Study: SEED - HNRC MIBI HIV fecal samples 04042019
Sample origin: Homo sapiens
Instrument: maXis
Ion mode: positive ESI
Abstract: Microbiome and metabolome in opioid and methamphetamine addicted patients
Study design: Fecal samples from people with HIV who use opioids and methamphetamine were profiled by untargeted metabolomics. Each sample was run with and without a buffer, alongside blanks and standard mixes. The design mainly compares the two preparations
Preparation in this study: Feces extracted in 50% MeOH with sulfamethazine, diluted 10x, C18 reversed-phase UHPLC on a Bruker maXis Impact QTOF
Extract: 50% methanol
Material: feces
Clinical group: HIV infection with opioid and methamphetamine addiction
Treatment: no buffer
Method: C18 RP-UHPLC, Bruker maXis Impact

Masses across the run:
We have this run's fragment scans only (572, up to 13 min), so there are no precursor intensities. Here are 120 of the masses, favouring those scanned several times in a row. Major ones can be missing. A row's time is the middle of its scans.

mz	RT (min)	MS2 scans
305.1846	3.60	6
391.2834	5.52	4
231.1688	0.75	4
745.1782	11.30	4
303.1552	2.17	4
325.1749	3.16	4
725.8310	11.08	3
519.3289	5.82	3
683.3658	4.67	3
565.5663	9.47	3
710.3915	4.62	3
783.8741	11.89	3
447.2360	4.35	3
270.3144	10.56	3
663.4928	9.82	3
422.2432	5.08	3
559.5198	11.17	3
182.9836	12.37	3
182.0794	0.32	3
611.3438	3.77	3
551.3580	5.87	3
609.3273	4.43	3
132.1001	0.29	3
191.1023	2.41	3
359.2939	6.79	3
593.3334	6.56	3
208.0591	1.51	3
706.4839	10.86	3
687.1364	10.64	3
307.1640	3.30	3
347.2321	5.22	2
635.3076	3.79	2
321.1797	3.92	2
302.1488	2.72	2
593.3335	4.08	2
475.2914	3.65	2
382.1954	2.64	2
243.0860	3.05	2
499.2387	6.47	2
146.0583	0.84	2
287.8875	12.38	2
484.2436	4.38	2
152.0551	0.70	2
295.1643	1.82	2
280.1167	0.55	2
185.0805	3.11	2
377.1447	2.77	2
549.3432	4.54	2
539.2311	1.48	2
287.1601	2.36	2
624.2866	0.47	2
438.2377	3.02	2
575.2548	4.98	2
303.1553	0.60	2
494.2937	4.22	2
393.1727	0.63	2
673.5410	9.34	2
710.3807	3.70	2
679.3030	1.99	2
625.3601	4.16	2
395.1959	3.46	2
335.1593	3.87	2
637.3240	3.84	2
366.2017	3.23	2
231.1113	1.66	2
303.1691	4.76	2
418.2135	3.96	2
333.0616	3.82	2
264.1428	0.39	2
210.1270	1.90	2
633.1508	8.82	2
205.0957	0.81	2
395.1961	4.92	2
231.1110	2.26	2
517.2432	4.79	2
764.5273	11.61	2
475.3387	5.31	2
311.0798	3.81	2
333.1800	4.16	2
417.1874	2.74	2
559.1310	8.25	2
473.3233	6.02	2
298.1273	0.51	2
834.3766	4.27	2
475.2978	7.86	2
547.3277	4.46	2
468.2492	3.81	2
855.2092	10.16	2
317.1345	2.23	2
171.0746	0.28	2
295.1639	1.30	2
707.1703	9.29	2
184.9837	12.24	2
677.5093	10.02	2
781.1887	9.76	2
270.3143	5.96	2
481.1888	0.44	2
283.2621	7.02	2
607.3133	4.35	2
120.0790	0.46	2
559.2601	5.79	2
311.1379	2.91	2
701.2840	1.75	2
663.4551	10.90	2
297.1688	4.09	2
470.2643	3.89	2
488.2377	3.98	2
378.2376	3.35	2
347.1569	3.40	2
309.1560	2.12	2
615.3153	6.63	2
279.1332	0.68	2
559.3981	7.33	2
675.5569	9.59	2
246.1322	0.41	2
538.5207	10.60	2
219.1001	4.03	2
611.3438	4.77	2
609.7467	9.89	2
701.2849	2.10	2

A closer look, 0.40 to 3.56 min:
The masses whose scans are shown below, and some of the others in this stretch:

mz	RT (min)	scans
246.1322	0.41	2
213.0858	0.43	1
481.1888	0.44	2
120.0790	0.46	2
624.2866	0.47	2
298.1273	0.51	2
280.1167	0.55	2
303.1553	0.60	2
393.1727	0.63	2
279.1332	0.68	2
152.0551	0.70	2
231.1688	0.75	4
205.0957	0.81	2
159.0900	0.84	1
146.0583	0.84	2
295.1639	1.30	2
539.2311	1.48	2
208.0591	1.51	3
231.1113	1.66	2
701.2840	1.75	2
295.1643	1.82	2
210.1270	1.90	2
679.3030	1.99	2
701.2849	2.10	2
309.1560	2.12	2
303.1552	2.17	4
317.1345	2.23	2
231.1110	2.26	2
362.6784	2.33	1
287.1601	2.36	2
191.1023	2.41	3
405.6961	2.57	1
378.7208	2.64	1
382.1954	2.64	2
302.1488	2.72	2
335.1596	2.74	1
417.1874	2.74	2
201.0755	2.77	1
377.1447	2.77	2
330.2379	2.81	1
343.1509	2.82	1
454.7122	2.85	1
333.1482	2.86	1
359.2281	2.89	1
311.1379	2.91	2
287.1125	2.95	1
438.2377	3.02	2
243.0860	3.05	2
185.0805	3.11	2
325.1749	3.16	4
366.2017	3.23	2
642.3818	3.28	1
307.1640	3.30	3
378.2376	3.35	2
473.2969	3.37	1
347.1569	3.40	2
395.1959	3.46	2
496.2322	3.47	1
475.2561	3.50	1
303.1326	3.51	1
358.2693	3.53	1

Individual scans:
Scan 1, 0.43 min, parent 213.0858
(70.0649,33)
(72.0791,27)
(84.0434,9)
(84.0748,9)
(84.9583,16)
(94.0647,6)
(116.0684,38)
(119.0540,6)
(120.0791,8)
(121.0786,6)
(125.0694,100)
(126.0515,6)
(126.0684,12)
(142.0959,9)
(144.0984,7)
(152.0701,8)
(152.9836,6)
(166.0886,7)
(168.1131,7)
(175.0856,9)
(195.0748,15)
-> The ion is C9H13N2O4+. Estimated probability 0.90.

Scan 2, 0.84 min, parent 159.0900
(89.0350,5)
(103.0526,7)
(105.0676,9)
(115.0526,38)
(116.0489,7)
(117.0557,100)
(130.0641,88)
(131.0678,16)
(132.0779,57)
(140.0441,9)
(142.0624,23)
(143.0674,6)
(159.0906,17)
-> C10H11N2+; most likely C10H10N2 as [M+H]+. No structure assigned. Estimated probability 0.94. Class: Indoles and derivatives.
Candidates for C10H10N2 [M+H]+, with the chance of each:
1,2,3,4-tetrahydropyrrolo[2,3-b]indole, c1ccc2c3c([nH]c2c1)NCC3 0.39
3-(aziridin-2-yl)-1H-indole, c1ccc2c(C3CN3)c[nH]c2c1 0.10
2-(1H-indol-3-yl)ethanimine, N=CCc1c[nH]c2ccccc12 0.06
none of these 0.45

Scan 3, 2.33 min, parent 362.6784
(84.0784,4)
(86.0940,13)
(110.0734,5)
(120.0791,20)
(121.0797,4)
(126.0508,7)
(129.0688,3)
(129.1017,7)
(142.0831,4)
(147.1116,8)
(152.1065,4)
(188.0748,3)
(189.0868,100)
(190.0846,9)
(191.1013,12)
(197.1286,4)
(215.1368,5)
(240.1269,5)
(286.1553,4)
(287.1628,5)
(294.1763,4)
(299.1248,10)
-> Small ions: 129.1017 C6H13N2O+, 120.0791 C8H10N+. Commonly read as 120.0791 (phenylalanine immonium), though other structures fit. No formula scored well. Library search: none.

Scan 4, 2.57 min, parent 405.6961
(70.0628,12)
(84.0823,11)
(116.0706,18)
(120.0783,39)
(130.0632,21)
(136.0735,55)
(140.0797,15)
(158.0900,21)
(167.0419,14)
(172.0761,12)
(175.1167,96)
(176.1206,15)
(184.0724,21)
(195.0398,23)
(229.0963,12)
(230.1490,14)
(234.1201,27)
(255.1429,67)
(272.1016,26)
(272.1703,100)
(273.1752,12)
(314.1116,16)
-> Small ions: 158.0900 C6H12N3O2+, 130.0632 C9H8N+. Commonly read as 130.0632 (indole methylene), though other structures fit. No formula scored well. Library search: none.

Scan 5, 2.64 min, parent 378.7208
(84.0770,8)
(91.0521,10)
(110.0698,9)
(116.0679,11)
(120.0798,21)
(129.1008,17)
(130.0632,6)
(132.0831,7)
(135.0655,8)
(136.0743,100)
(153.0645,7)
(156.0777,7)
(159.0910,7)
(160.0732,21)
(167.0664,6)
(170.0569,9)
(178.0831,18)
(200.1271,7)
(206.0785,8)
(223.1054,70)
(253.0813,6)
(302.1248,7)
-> Small ions: 130.0632 C9H8N+, 120.0798 C8H10N+, 110.0698 C5H8N3+. Commonly read as 120.0798 (phenylalanine immonium), though other structures fit. No formula scored well. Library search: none.

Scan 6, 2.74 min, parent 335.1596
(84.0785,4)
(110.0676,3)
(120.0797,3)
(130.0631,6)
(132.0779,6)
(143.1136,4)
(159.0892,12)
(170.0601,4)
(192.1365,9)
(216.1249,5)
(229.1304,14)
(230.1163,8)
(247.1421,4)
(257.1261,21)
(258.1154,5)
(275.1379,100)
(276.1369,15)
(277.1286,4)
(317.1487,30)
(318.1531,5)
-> Losses from the precursor: C2H4O2 to 275.1379. C17H23N2O5+; most likely C17H22N2O5 as [M+H]+. No structure assigned. Estimated probability 0.70.

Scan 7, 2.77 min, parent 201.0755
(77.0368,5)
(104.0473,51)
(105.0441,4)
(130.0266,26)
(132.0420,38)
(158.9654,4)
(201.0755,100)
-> Ranked ion formulas (unconfirmed): C10H9N4O+ 0.29. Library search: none.

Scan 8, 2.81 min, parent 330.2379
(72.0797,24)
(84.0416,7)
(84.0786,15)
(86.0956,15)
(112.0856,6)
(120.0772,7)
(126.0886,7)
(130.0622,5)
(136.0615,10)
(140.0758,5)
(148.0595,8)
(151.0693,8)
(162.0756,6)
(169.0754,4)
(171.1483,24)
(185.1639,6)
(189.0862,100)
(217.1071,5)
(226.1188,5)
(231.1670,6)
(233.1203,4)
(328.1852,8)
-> Best ion formula, uncertain: C16H32N3O4+. Estimated probability 0.56.
Candidates for C16H31N3O4 [M+H]+, with the chance of each:
Val-Val-Ile, CCC(C)C(NC(=O)C(NC(=O)C(N)C(C)C)C(C)C)C(=O)O 0.16
Leu-Val-Val, CC(C)CC(N)C(=O)NC(C(=O)NC(C(=O)O)C(C)C)C(C)C 0.05
none of these 0.79

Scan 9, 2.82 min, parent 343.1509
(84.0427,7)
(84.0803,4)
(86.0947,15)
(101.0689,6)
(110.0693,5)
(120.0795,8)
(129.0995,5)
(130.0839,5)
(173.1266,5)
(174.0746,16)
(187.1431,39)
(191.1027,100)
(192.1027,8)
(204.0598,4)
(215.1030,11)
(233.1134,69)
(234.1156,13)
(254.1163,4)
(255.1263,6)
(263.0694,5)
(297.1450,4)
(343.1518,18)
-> C16H19N6O3+; most likely C16H18N6O3 as [M+H]+. No structure assigned. Estimated probability 0.79.
Candidates for C16H18N6O3 [M+H]+, with the chance of each:
CC(=O)Nc1nc(NC2CC2)c2ncn(C3C=CC(C(=O)O)C3)c2n1 (in silico) 0.18
none of these 0.82

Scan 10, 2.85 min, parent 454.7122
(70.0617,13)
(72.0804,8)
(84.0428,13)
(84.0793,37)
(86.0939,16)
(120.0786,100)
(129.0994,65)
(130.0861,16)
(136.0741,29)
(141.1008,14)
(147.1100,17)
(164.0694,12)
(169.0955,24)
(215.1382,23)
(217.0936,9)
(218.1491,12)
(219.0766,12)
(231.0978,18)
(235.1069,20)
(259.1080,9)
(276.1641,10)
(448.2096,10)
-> Small ions: 84.0793 C5H10N+, 84.0428 C4H6NO+, 72.0804 C4H10N+. Commonly read as 84.0793 (lysine or pipecolate immonium), though other structures fit. No formula scored well. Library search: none.

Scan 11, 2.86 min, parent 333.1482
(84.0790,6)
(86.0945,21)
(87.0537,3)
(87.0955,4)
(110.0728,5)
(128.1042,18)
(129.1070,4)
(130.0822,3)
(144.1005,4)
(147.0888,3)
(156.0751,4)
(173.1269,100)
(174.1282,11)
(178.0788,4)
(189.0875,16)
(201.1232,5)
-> Small ions: 86.0945 C5H12N+, 84.0790 C5H10N+. Commonly read as 86.0945 (leucine or isoleucine immonium), though other structures fit. No formula scored well. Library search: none.

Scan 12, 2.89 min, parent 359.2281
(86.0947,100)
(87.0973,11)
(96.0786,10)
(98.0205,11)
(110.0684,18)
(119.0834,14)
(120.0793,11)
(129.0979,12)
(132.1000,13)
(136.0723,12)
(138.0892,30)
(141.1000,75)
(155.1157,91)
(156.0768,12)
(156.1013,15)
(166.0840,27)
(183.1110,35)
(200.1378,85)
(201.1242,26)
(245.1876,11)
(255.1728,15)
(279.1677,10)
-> C16H31N4O5+; most likely C16H30N4O5 as [M+H]+. No structure assigned. Estimated probability 0.95. Class: Polypeptides.

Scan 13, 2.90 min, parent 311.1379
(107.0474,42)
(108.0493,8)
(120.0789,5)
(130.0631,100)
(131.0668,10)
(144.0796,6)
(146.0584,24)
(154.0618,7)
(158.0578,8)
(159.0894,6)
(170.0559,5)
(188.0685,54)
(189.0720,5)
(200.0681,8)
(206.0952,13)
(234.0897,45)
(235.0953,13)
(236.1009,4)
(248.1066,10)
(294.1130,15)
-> Tentatively O=C(O)C(Cc1c[nH]c2ccccc12)NCc1ccc(O)cc1 or a related isomer (C18H18N2O3, [M+H]+). Estimated probability 0.51.
Candidates for C18H18N2O3 [M+H]+, with the chance of each:
O=C(O)C(Cc1c[nH]c2ccccc12)NCc1ccc(O)cc1 0.28
O=C(O)C(Cc1c[nH]c2ccccc12)NCc1ccccc1O 0.04
none of these 0.68

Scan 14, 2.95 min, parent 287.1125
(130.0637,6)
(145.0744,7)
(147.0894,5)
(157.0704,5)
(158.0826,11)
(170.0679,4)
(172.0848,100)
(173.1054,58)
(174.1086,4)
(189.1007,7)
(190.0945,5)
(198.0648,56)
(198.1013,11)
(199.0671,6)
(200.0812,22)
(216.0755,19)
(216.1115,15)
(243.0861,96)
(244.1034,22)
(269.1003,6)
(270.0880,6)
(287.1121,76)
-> [M+H]+ of C14H14N4O3, probably 10-(2-hydroxyethyl)-7,8-dimethylbenzo[g]pteridine-2,4-dione, Cc1cc2nc3c(=O)[nH]c(=O)nc-3n(CCO)c2cc1C. Estimated probability 0.77. Class: Pteridines and derivatives.
Candidates for C14H14N4O3 [M+H]+, with the chance of each:
10-(2-hydroxyethyl)-7,8-dimethylbenzo[g]pteridine-2,4-dione, Cc1cc2nc3c(=O)[nH]c(=O)nc-3n(CCO)c2cc1C 0.77
none of these 0.23

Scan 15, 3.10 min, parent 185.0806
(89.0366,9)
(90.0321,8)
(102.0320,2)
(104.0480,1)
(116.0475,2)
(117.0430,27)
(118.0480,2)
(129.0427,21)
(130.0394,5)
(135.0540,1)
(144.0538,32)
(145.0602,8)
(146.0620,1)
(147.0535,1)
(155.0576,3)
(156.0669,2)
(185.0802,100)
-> The ion is C10H9N4+. Estimated probability 0.97. Class: Diazanaphthalenes.

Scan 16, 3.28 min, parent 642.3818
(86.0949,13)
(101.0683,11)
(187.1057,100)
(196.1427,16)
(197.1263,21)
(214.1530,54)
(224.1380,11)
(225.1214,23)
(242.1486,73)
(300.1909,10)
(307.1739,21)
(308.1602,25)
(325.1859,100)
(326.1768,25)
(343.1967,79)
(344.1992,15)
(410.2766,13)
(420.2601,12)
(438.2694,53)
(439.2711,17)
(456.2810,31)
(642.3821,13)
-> C29H52N7O9+; most likely C29H51N7O9 as [M+H]+. No structure assigned. Estimated probability 0.95.

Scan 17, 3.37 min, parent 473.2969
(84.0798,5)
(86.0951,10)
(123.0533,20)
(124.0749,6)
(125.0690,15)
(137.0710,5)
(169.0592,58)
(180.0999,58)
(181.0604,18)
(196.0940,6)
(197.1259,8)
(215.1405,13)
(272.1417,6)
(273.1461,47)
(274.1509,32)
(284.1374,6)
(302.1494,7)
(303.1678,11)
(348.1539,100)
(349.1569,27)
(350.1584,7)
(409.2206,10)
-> C22H41N4O7+; most likely C22H40N4O7 as [M+H]+. No structure assigned. A better scan would help confirm this. Estimated probability 0.80.

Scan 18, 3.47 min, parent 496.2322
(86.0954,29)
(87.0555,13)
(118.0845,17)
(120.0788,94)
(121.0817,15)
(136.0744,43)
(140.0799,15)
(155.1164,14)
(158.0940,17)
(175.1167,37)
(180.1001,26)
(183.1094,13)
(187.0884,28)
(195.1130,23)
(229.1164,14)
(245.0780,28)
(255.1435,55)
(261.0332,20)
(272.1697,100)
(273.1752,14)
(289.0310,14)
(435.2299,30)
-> Small ions: 140.0799 C6H10N3O+, 118.0845 C5H12NO2+, 86.0954 C5H12N+. Commonly read as 86.0954 (leucine or isoleucine immonium), though other structures fit. No formula scored well. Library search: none.

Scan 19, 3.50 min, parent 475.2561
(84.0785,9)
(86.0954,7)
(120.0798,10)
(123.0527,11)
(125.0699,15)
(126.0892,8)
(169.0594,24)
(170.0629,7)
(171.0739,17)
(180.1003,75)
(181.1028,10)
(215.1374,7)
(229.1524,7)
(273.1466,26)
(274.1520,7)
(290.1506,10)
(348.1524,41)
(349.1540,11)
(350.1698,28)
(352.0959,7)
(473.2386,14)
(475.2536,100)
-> Small ions: 120.0798 C8H10N+, 86.0954 C5H12N+. No formula scored well. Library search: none.

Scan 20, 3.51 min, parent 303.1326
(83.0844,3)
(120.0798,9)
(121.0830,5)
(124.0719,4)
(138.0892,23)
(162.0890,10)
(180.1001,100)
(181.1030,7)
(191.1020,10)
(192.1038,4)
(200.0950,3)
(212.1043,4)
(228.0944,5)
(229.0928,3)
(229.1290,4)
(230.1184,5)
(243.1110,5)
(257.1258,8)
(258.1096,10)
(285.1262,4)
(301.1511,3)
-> The ion is C16H19N2O4+. Estimated probability 0.99.

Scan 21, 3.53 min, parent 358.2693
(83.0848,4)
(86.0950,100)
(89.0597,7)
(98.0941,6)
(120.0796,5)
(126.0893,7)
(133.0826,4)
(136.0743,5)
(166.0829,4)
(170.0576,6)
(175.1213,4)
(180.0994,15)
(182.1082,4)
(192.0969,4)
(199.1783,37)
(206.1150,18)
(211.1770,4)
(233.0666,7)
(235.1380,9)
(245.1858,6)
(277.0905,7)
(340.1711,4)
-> C18H36N3O4+; most likely C18H35N3O4 as [M+H]+. No structure assigned. Estimated probability 0.94.

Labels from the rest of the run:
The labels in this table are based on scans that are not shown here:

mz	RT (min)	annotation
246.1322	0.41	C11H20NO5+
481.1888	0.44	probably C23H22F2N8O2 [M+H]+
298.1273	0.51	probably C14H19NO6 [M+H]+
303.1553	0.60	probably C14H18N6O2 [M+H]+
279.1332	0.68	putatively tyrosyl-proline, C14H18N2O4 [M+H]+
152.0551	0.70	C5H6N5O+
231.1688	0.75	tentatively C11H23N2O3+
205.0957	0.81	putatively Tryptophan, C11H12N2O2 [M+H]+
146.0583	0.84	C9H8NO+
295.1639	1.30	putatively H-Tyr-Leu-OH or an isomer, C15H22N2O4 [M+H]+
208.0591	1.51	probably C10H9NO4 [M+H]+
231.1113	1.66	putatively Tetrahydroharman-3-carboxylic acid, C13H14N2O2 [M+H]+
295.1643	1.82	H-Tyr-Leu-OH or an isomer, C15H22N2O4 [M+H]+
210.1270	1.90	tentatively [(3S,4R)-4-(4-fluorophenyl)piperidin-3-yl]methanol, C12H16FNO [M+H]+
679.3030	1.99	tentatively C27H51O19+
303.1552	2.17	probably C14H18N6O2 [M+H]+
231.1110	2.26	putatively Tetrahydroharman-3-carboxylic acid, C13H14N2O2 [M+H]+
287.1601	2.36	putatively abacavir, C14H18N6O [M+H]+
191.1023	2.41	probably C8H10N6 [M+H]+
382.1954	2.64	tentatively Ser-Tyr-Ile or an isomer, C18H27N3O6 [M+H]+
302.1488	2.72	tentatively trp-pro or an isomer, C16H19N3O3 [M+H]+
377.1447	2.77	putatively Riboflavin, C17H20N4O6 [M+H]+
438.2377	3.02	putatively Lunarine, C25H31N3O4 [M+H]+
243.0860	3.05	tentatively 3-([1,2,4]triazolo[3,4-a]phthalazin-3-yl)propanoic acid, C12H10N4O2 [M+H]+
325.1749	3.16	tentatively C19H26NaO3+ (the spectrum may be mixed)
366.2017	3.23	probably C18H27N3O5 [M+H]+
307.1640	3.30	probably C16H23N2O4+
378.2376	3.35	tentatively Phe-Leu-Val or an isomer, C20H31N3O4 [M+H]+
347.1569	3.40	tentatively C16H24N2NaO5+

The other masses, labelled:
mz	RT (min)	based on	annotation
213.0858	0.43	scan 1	C9H13N2O4+
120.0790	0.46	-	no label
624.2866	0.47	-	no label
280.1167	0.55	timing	probably [M+H-H2O]+ of the molecule that gives 298.1273 (C14H19NO6)
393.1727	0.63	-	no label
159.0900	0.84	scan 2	probably C10H10N2 [M+H]+
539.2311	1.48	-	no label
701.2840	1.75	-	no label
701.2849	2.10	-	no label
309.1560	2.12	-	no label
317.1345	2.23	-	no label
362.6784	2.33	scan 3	no label
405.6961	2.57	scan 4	no label
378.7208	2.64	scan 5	no label
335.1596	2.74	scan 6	probably C17H22N2O5 [M+H]+
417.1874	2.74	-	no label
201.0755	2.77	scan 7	no label
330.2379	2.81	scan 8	tentatively C16H32N3O4+
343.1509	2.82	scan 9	probably C16H18N6O3 [M+H]+
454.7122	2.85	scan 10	no label
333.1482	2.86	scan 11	no label
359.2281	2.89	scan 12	probably C16H30N4O5 [M+H]+
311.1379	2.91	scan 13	tentatively O=C(O)C(Cc1c[nH]c2ccccc12)NCc1ccc(O)cc1 or an isomer, C18H18N2O3 [M+H]+
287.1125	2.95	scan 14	likely 10-(2-hydroxyethyl)-7,8-dimethylbenzo[g]pteridine-2,4-dione, C14H14N4O3 [M+H]+
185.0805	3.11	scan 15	C10H9N4+
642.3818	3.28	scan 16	probably C29H51N7O9 [M+H]+
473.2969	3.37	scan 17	probably C22H40N4O7 [M+H]+
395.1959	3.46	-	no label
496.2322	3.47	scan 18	no label
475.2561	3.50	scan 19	no label
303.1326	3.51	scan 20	C16H19N2O4+
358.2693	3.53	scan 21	probably C18H35N3O4 [M+H]+

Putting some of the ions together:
- At 0.51 min, 2 masses probably come from one molecule, C14H19NO6: 298.1273 [M+H]+ and 280.1167 [M+H-H2O]+.